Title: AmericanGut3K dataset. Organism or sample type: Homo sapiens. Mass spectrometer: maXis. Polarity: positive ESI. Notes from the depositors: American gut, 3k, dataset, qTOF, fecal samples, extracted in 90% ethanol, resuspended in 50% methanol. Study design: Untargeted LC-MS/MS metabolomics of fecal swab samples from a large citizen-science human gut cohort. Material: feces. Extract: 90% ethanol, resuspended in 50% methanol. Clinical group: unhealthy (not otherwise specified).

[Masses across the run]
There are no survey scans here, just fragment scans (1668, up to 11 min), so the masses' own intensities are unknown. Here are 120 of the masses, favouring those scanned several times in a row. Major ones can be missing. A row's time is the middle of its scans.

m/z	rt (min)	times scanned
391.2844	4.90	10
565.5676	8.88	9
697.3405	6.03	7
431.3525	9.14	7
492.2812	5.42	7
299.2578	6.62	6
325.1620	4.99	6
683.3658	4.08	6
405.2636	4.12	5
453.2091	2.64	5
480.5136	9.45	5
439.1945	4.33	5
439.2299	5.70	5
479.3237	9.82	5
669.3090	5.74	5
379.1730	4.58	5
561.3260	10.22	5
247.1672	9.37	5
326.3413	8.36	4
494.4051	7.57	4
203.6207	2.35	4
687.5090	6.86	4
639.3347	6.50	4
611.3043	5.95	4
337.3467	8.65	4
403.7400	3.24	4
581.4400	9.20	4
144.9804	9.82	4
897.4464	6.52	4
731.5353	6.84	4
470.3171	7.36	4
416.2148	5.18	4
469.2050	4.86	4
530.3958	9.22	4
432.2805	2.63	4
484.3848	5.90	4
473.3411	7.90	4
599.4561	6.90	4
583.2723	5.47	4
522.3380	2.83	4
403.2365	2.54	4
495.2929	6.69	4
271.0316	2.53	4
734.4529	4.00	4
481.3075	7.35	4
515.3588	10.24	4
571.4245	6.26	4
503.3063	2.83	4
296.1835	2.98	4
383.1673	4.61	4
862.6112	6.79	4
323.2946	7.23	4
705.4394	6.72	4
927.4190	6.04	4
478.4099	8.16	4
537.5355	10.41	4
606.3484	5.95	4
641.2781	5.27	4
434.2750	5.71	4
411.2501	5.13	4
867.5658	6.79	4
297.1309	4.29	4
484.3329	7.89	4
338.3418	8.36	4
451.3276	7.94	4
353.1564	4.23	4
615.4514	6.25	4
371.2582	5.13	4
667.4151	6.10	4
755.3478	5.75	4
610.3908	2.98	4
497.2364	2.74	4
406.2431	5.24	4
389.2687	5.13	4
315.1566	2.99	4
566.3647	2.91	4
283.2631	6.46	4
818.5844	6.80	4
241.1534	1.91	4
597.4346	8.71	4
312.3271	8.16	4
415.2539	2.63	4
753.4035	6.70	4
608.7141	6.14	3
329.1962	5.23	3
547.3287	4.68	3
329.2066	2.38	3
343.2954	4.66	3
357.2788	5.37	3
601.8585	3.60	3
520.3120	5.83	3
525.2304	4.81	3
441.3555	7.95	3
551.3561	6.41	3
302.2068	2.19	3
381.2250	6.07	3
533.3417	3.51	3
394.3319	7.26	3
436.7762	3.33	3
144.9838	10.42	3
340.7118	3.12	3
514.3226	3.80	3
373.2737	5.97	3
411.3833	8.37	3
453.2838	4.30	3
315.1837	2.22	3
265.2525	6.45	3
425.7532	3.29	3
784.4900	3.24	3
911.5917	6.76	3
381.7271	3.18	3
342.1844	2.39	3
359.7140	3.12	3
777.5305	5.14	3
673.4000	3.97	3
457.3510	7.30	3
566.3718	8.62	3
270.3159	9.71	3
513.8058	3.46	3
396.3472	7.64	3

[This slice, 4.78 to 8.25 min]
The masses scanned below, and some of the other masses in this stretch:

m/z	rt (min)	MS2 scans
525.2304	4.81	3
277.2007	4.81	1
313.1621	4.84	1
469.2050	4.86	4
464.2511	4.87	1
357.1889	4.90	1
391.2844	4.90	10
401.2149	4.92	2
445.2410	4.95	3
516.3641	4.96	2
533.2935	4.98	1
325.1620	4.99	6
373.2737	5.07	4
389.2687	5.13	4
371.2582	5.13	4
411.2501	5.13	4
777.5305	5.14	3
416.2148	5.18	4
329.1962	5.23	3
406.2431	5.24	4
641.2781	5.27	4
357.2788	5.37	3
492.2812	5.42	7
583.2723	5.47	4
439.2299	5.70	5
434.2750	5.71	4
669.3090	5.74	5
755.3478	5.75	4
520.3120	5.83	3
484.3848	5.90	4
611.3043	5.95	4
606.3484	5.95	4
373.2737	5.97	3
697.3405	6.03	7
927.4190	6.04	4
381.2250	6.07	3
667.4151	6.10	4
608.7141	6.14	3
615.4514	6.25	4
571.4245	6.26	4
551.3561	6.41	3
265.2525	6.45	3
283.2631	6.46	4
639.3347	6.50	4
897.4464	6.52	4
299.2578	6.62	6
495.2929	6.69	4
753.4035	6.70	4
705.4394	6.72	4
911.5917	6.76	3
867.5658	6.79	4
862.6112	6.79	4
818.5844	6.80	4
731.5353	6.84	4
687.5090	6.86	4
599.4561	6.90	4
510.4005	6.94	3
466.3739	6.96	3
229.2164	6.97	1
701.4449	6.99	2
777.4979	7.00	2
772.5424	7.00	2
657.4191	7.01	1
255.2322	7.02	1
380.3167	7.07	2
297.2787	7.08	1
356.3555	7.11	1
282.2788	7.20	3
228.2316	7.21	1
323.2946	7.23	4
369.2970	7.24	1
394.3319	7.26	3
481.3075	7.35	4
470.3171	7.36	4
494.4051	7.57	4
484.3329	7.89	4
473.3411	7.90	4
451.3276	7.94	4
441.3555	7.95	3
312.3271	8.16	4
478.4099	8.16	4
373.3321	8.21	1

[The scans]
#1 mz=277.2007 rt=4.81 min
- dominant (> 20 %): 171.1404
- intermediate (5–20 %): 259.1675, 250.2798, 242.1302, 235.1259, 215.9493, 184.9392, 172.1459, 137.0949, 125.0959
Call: Tentative composition C14H29O5+. A better scan would help confirm this. Some main peaks are unassigned, so the spectrum may be mixed.

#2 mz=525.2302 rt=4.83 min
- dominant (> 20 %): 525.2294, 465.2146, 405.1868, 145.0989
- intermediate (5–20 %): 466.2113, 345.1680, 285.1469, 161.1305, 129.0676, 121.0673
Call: Tentative composition C24H38NaO11+.

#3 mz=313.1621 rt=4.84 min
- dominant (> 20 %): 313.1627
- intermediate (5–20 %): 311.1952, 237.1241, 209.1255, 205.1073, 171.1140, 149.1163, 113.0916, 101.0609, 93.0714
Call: Tentative composition C14H26NaO6+. A better scan would help confirm this.

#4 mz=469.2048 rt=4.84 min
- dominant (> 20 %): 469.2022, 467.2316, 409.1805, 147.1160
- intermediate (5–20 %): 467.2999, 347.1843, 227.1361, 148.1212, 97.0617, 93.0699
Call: Tentative composition C21H34NaO10+. A better scan would help confirm this.

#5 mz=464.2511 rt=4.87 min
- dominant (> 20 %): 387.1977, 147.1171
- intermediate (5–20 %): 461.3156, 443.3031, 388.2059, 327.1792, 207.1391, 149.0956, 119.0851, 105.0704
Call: Tentative composition C21H38NO10+. A better scan would help confirm this. (p = 0.81).
Assigned peaks:
105.0704 = C8H9+
119.0851 = C9H11+
147.1171 = C11H15+
149.0956 = C10H13O+
327.1792 = C17H27O6+

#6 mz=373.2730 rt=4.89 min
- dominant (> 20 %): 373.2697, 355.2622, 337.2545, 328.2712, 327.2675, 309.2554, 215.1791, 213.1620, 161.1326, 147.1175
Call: Ranked ion formulas (unconfirmed): C24H37O3+, score 0.95. Under C24H37O3+: assigned ions: 355.2622 C24H35O2+, 327.2675 C23H35O+, 309.2554 C23H33+, 215.1791 C16H23+, 161.1326 C12H17+, 147.1175 C11H15+. Precursor loses H2O to 355.2622, CH2O2 to 327.2675, CH2O2 + H2O to 309.2554.

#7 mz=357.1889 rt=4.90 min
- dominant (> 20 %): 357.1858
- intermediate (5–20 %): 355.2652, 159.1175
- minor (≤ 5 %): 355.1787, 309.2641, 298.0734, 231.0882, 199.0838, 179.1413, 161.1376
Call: Low-mass fragments fit 159.1175 C12H15+.

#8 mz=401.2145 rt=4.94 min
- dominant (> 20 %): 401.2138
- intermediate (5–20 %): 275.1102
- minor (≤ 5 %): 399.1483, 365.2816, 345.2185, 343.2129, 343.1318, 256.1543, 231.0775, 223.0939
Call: The ion is C18H34NaO8+. A better scan would help confirm this.

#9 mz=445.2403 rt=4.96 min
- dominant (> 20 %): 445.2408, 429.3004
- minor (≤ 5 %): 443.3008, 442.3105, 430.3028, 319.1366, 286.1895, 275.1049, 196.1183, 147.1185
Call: Tentative composition C20H38NaO9+. A better scan would help confirm this.

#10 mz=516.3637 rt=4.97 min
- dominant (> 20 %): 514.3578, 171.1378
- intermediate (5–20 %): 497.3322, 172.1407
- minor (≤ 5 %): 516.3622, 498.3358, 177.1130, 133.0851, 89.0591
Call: Ranked ion formulas (unconfirmed): C26H50N3O7+, score 0.10.

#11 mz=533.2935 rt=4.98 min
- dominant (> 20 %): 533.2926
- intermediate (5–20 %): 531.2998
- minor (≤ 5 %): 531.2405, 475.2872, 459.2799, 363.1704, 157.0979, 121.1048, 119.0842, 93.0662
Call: The ion is C24H46NaO11+. A better scan would help confirm this.

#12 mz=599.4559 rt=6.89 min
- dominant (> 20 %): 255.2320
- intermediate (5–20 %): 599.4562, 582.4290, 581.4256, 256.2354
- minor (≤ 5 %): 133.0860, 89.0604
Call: Tentative composition C31H65O10+. What was isolated is the M+2 isotope of that ion. (p = 0.69)

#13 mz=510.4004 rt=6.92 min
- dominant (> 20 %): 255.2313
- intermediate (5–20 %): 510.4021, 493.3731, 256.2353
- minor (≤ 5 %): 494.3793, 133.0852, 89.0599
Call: Tentatively CCCCCCCCCCCCCC(=O)OCCOCCOCCOCCOCCOCCO or a related isomer (C26H52O8, [M+NH4]+). (p = 0.60). Class: Fatty Acyls.
Assigned peaks:
255.2313 = C16H31O2+
493.3731 = C26H53O8+ (NH3 lost)
510.4021 = C26H56NO8+ precursor

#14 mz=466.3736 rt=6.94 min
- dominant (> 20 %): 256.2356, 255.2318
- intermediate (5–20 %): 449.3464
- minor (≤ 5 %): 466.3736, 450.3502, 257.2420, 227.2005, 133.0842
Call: Tentatively CCCCCCCCCCCCCC(=O)OCCOCCOCCOCCOCCO or a related isomer (C24H48O7, [M+NH4]+). (p = 0.67). Class: Fatty Acyls.
Assigned peaks:
255.2318 = C16H31O2+
449.3464 = C24H49O7+ (NH3 lost)
466.3736 = C24H52NO7+ precursor

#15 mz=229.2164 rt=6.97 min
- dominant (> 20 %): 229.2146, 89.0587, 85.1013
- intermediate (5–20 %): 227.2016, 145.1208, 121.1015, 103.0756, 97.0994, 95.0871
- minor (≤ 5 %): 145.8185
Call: C14H29O2+; most likely C14H28O2 as [M+H]+. No structure assigned. (p = 0.94). Class: Fatty Acyls.
Assigned peaks:
85.1013 = C6H13+
103.0756 = C5H11O2+
121.1015 = C9H13+
229.2146 = C14H29O2+ precursor

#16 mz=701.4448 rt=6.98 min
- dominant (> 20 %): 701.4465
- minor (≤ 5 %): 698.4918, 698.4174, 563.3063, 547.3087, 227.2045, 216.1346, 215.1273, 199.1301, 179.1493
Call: Tentative composition C35H66NaO12+. This ion alone may not settle the call.

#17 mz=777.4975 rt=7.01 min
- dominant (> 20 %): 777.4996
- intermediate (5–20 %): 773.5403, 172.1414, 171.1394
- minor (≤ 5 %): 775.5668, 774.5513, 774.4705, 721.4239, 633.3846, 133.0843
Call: Tentative composition C38H74NaO14+.

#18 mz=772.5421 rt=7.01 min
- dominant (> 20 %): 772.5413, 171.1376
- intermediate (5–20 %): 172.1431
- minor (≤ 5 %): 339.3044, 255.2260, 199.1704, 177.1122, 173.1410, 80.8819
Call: Tentatively CCCCCCCC(=O)OCCOCCOCCOCCOCCOCCOCCOCCOCCOCCOCCOC(=O)CCCCCCC or a related isomer (C38H74O14, [M+NH4]+). A better scan would help confirm this. (p = 0.52).
Assigned peaks:
171.1376 = C10H19O2+
772.5413 = C38H78NO14+ precursor
Possible structures for C38H74O14 [M+NH4]+ (probability):
CCCCCCCC(=O)OCCOCCOCCOCCOCCOCCOCCOCCOCCOCCOCCOC(=O)CCCCCCC: 0.23
CCCCCCCCCC(=O)OCCOCCOCCOCCOCCOCCOCCOCCOCCOCCOCCOC(=O)CCCCC: 0.19
CCCCCCCC(=O)OCCOCCOCCOCCOCCOCCOCCOCCOCCOCCOCCOC(=O)C(CC)CCCC: 0.11
CCCCC(CC)C(=O)OCCOCCOCCOCCOCCOCCOCCOCCOCCOCCOCCOC(=O)C(CC)CCCC: 0.04
other: 0.43

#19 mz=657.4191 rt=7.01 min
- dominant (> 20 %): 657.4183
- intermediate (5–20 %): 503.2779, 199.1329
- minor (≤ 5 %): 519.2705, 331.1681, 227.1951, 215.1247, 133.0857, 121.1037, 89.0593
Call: Low-mass fragments fit 89.0593 C4H9O2+. Possible markers: 89.0593 (polyethylene glycol unit).

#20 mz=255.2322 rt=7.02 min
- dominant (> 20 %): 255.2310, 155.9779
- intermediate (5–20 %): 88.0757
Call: Tentative composition C16H31O2+. A better scan would help confirm this.

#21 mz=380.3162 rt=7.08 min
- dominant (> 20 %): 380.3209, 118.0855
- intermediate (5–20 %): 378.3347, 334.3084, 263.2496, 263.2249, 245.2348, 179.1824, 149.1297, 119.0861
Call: C23H42NO3+; most likely C23H41NO3 as [M+H]+. No structure assigned. (p = 0.92).
Assigned peaks:
118.0855 = C5H12NO2+
334.3084 = C22H40NO+ (CH2O2 lost)

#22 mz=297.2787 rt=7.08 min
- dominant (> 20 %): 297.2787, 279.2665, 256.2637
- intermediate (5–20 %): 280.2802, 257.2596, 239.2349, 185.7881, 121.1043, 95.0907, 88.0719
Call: A weak lead: FA 19:1, C19H36O2, [M+H]+.

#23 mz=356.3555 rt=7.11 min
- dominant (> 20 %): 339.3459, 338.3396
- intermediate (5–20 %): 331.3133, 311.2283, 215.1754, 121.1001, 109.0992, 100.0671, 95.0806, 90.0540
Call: Low-mass fragments fit 90.0540 C3H8NO2+.

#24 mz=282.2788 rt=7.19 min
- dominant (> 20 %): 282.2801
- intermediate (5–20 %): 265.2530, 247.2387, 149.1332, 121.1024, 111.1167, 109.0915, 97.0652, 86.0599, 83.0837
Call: The ion is C18H36NO+.

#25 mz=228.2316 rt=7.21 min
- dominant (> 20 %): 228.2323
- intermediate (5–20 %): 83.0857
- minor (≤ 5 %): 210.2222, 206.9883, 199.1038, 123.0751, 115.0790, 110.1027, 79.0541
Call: Tentative composition C14H30NO+. (p = 0.87).
Assigned peaks:
79.0541 = C6H7+
83.0857 = C6H11+
210.2222 = C14H28N+ (H2O lost)
228.2323 = C14H30NO+ precursor
Possible structures for C14H29NO [M+H]+ (probability):
2-ethyl-4,4,6-trimethyl-2-pentan-2-yl-1,3-oxazinane, CCCC(C)C1(CC)NC(C)(C)CC(C)O1: 0.10
CCCCC1CCCC(CC(O)CC)N1C (in silico): 0.05
other: 0.85

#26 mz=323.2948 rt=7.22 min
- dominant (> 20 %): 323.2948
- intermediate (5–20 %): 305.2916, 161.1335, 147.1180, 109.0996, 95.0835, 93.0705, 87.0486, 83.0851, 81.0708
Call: The ion is C21H39O2+. A better scan would help confirm this.

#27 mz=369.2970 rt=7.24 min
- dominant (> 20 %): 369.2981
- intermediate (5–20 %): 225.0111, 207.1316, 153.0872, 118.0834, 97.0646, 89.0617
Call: Tentative composition C22H41O4+. A better scan would help confirm this.

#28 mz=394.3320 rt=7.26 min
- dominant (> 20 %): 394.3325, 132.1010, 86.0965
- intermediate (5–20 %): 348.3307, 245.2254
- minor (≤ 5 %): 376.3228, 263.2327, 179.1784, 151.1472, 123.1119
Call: The ion is C24H44NO3+. (p = 1.00). Class: Carboxylic acids and derivatives.
Assigned peaks:
86.0965 = C5H12N+
132.1010 = C6H14NO2+
179.1784 = C13H23+
245.2254 = C18H29+
394.3325 = C24H44NO3+ precursor

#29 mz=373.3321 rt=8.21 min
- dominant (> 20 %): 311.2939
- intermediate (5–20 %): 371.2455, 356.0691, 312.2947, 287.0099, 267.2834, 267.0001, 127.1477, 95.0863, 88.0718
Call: C22H45O4+; most likely C22H44O4 as [M+H]+. No structure assigned. (p = 0.93). Class: Fatty Acyls.
Assigned peaks:
95.0863 = C7H11+
127.1477 = C9H19+
311.2939 = C20H39O2+ (C2H6O2 lost)
Possible structures for C22H44O4 [M+H]+ (probability):
2-(2-hydroxyethoxy)ethyl octadecanoate, CCCCCCCCCCCCCCCCCC(=O)OCCOCCO: 0.54
2-(2-hydroxyethoxy)ethyl 16-methylheptadecanoate, CC(C)CCCCCCCCCCCCCCC(=O)OCCOCCO: 0.05
other: 0.41

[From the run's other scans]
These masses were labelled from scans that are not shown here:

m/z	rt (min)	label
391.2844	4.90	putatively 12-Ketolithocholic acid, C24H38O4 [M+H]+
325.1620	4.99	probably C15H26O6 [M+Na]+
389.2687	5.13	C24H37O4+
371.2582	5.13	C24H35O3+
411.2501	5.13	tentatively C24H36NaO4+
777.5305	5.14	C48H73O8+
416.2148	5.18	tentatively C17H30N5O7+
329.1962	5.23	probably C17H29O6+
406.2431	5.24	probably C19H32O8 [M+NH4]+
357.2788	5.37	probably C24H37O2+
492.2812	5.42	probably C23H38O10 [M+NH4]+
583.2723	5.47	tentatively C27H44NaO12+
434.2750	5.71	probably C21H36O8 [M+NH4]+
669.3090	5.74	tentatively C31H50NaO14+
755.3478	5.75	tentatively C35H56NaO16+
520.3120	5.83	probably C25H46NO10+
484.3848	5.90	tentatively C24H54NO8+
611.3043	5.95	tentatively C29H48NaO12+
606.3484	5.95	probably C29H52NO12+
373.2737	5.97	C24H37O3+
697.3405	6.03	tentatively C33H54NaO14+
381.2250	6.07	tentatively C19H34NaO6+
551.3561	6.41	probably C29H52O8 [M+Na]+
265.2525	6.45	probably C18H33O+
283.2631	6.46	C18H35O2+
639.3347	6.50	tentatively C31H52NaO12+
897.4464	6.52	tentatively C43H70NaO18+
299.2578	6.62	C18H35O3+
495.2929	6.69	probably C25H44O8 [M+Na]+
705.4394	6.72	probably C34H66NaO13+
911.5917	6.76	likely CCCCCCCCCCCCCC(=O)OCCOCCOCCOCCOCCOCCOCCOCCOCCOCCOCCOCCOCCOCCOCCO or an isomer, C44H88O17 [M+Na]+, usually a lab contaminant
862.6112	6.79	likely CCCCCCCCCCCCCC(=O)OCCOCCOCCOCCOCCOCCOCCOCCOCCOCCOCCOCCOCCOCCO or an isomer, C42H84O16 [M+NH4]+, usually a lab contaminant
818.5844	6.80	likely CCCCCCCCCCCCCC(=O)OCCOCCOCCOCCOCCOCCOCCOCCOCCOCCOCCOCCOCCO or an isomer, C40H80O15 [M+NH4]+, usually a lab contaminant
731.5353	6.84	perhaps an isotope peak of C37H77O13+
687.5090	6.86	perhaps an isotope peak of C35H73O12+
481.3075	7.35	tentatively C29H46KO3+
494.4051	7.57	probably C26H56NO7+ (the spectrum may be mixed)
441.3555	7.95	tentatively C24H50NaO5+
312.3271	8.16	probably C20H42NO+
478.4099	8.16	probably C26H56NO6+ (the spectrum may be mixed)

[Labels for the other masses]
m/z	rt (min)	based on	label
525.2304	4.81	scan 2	tentatively C24H38NaO11+
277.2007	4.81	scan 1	tentatively C14H29O5+ (the spectrum may be mixed)
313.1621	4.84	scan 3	tentatively C14H26NaO6+
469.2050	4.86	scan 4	tentatively C21H34NaO10+
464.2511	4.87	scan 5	tentatively C21H38NO10+
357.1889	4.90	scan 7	unassigned
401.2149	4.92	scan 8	probably C18H34NaO8+
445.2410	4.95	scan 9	tentatively C20H38NaO9+
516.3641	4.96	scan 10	unassigned
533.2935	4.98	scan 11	probably C24H46NaO11+
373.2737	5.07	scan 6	unassigned
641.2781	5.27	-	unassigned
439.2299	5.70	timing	probably [M+Na]+ of the molecule that gives 434.2750 (C21H36O8)
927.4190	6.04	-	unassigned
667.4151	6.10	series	probably an ethoxylated polymer, in a series 44.026 Da apart in neutral mass
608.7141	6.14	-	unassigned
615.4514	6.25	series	probably an ethoxylated polymer, in a series 44.026 Da apart in neutral mass
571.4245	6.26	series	probably an ethoxylated polymer, in a series 44.026 Da apart in neutral mass
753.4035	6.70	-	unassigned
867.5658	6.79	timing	probably [M+Na]+ of the molecule that gives 862.6112 (C42H84O16), usually a lab contaminant
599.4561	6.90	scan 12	perhaps an isotope peak of C31H65O10+
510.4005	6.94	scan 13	tentatively CCCCCCCCCCCCCC(=O)OCCOCCOCCOCCOCCOCCO or an isomer, C26H52O8 [M+NH4]+, usually a lab contaminant
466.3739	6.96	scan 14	tentatively CCCCCCCCCCCCCC(=O)OCCOCCOCCOCCOCCO or an isomer, C24H48O7 [M+NH4]+, usually a lab contaminant
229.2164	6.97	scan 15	probably C14H28O2 [M+H]+
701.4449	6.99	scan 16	tentatively C35H66NaO12+
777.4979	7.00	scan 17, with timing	probably [M+Na]+ of the molecule that gives 772.5424 (C38H74O14), usually a lab contaminant
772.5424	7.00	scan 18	tentatively CCCCCCCC(=O)OCCOCCOCCOCCOCCOCCOCCOCCOCCOCCOCCOC(=O)CCCCCCC or an isomer, C38H74O14 [M+NH4]+, usually a lab contaminant
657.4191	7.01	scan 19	unassigned
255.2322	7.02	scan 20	tentatively C16H31O2+
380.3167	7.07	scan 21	probably C23H41NO3 [M+H]+
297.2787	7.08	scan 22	tentatively FA 19:1, C19H36O2 [M+H]+
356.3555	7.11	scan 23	unassigned
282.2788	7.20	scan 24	probably C18H36NO+
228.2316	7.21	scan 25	tentatively C14H30NO+
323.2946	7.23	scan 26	probably C21H39O2+
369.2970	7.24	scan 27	tentatively C22H41O4+
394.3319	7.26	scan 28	C24H44NO3+
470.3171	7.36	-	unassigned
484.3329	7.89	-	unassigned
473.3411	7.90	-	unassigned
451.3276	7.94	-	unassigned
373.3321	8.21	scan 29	probably C22H44O4 [M+H]+

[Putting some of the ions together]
- At 5.71 min, 2 masses probably come from one molecule, C21H36O8: 434.2750 [M+NH4]+ and 439.2299 [M+Na]+.
- At 6.79 min, 2 masses probably come from one molecule, likely CCCCCCCCCCCCCC(=O)OCCOCCOCCOCCOCCOCCOCCOCCOCCOCCOCCOCCOCCOCCO or an isomer (C42H84O16), usually a lab contaminant: 862.6112 [M+NH4]+ and 867.5658 [M+Na]+.
- At 7.00 min, 2 masses probably come from one molecule, tentatively CCCCCCCC(=O)OCCOCCOCCOCCOCCOCCOCCOCCOCCOCCOCCOC(=O)CCCCCCC or an isomer (C38H74O14), usually a lab contaminant: 772.5424 [M+NH4]+ and 777.4979 [M+Na]+.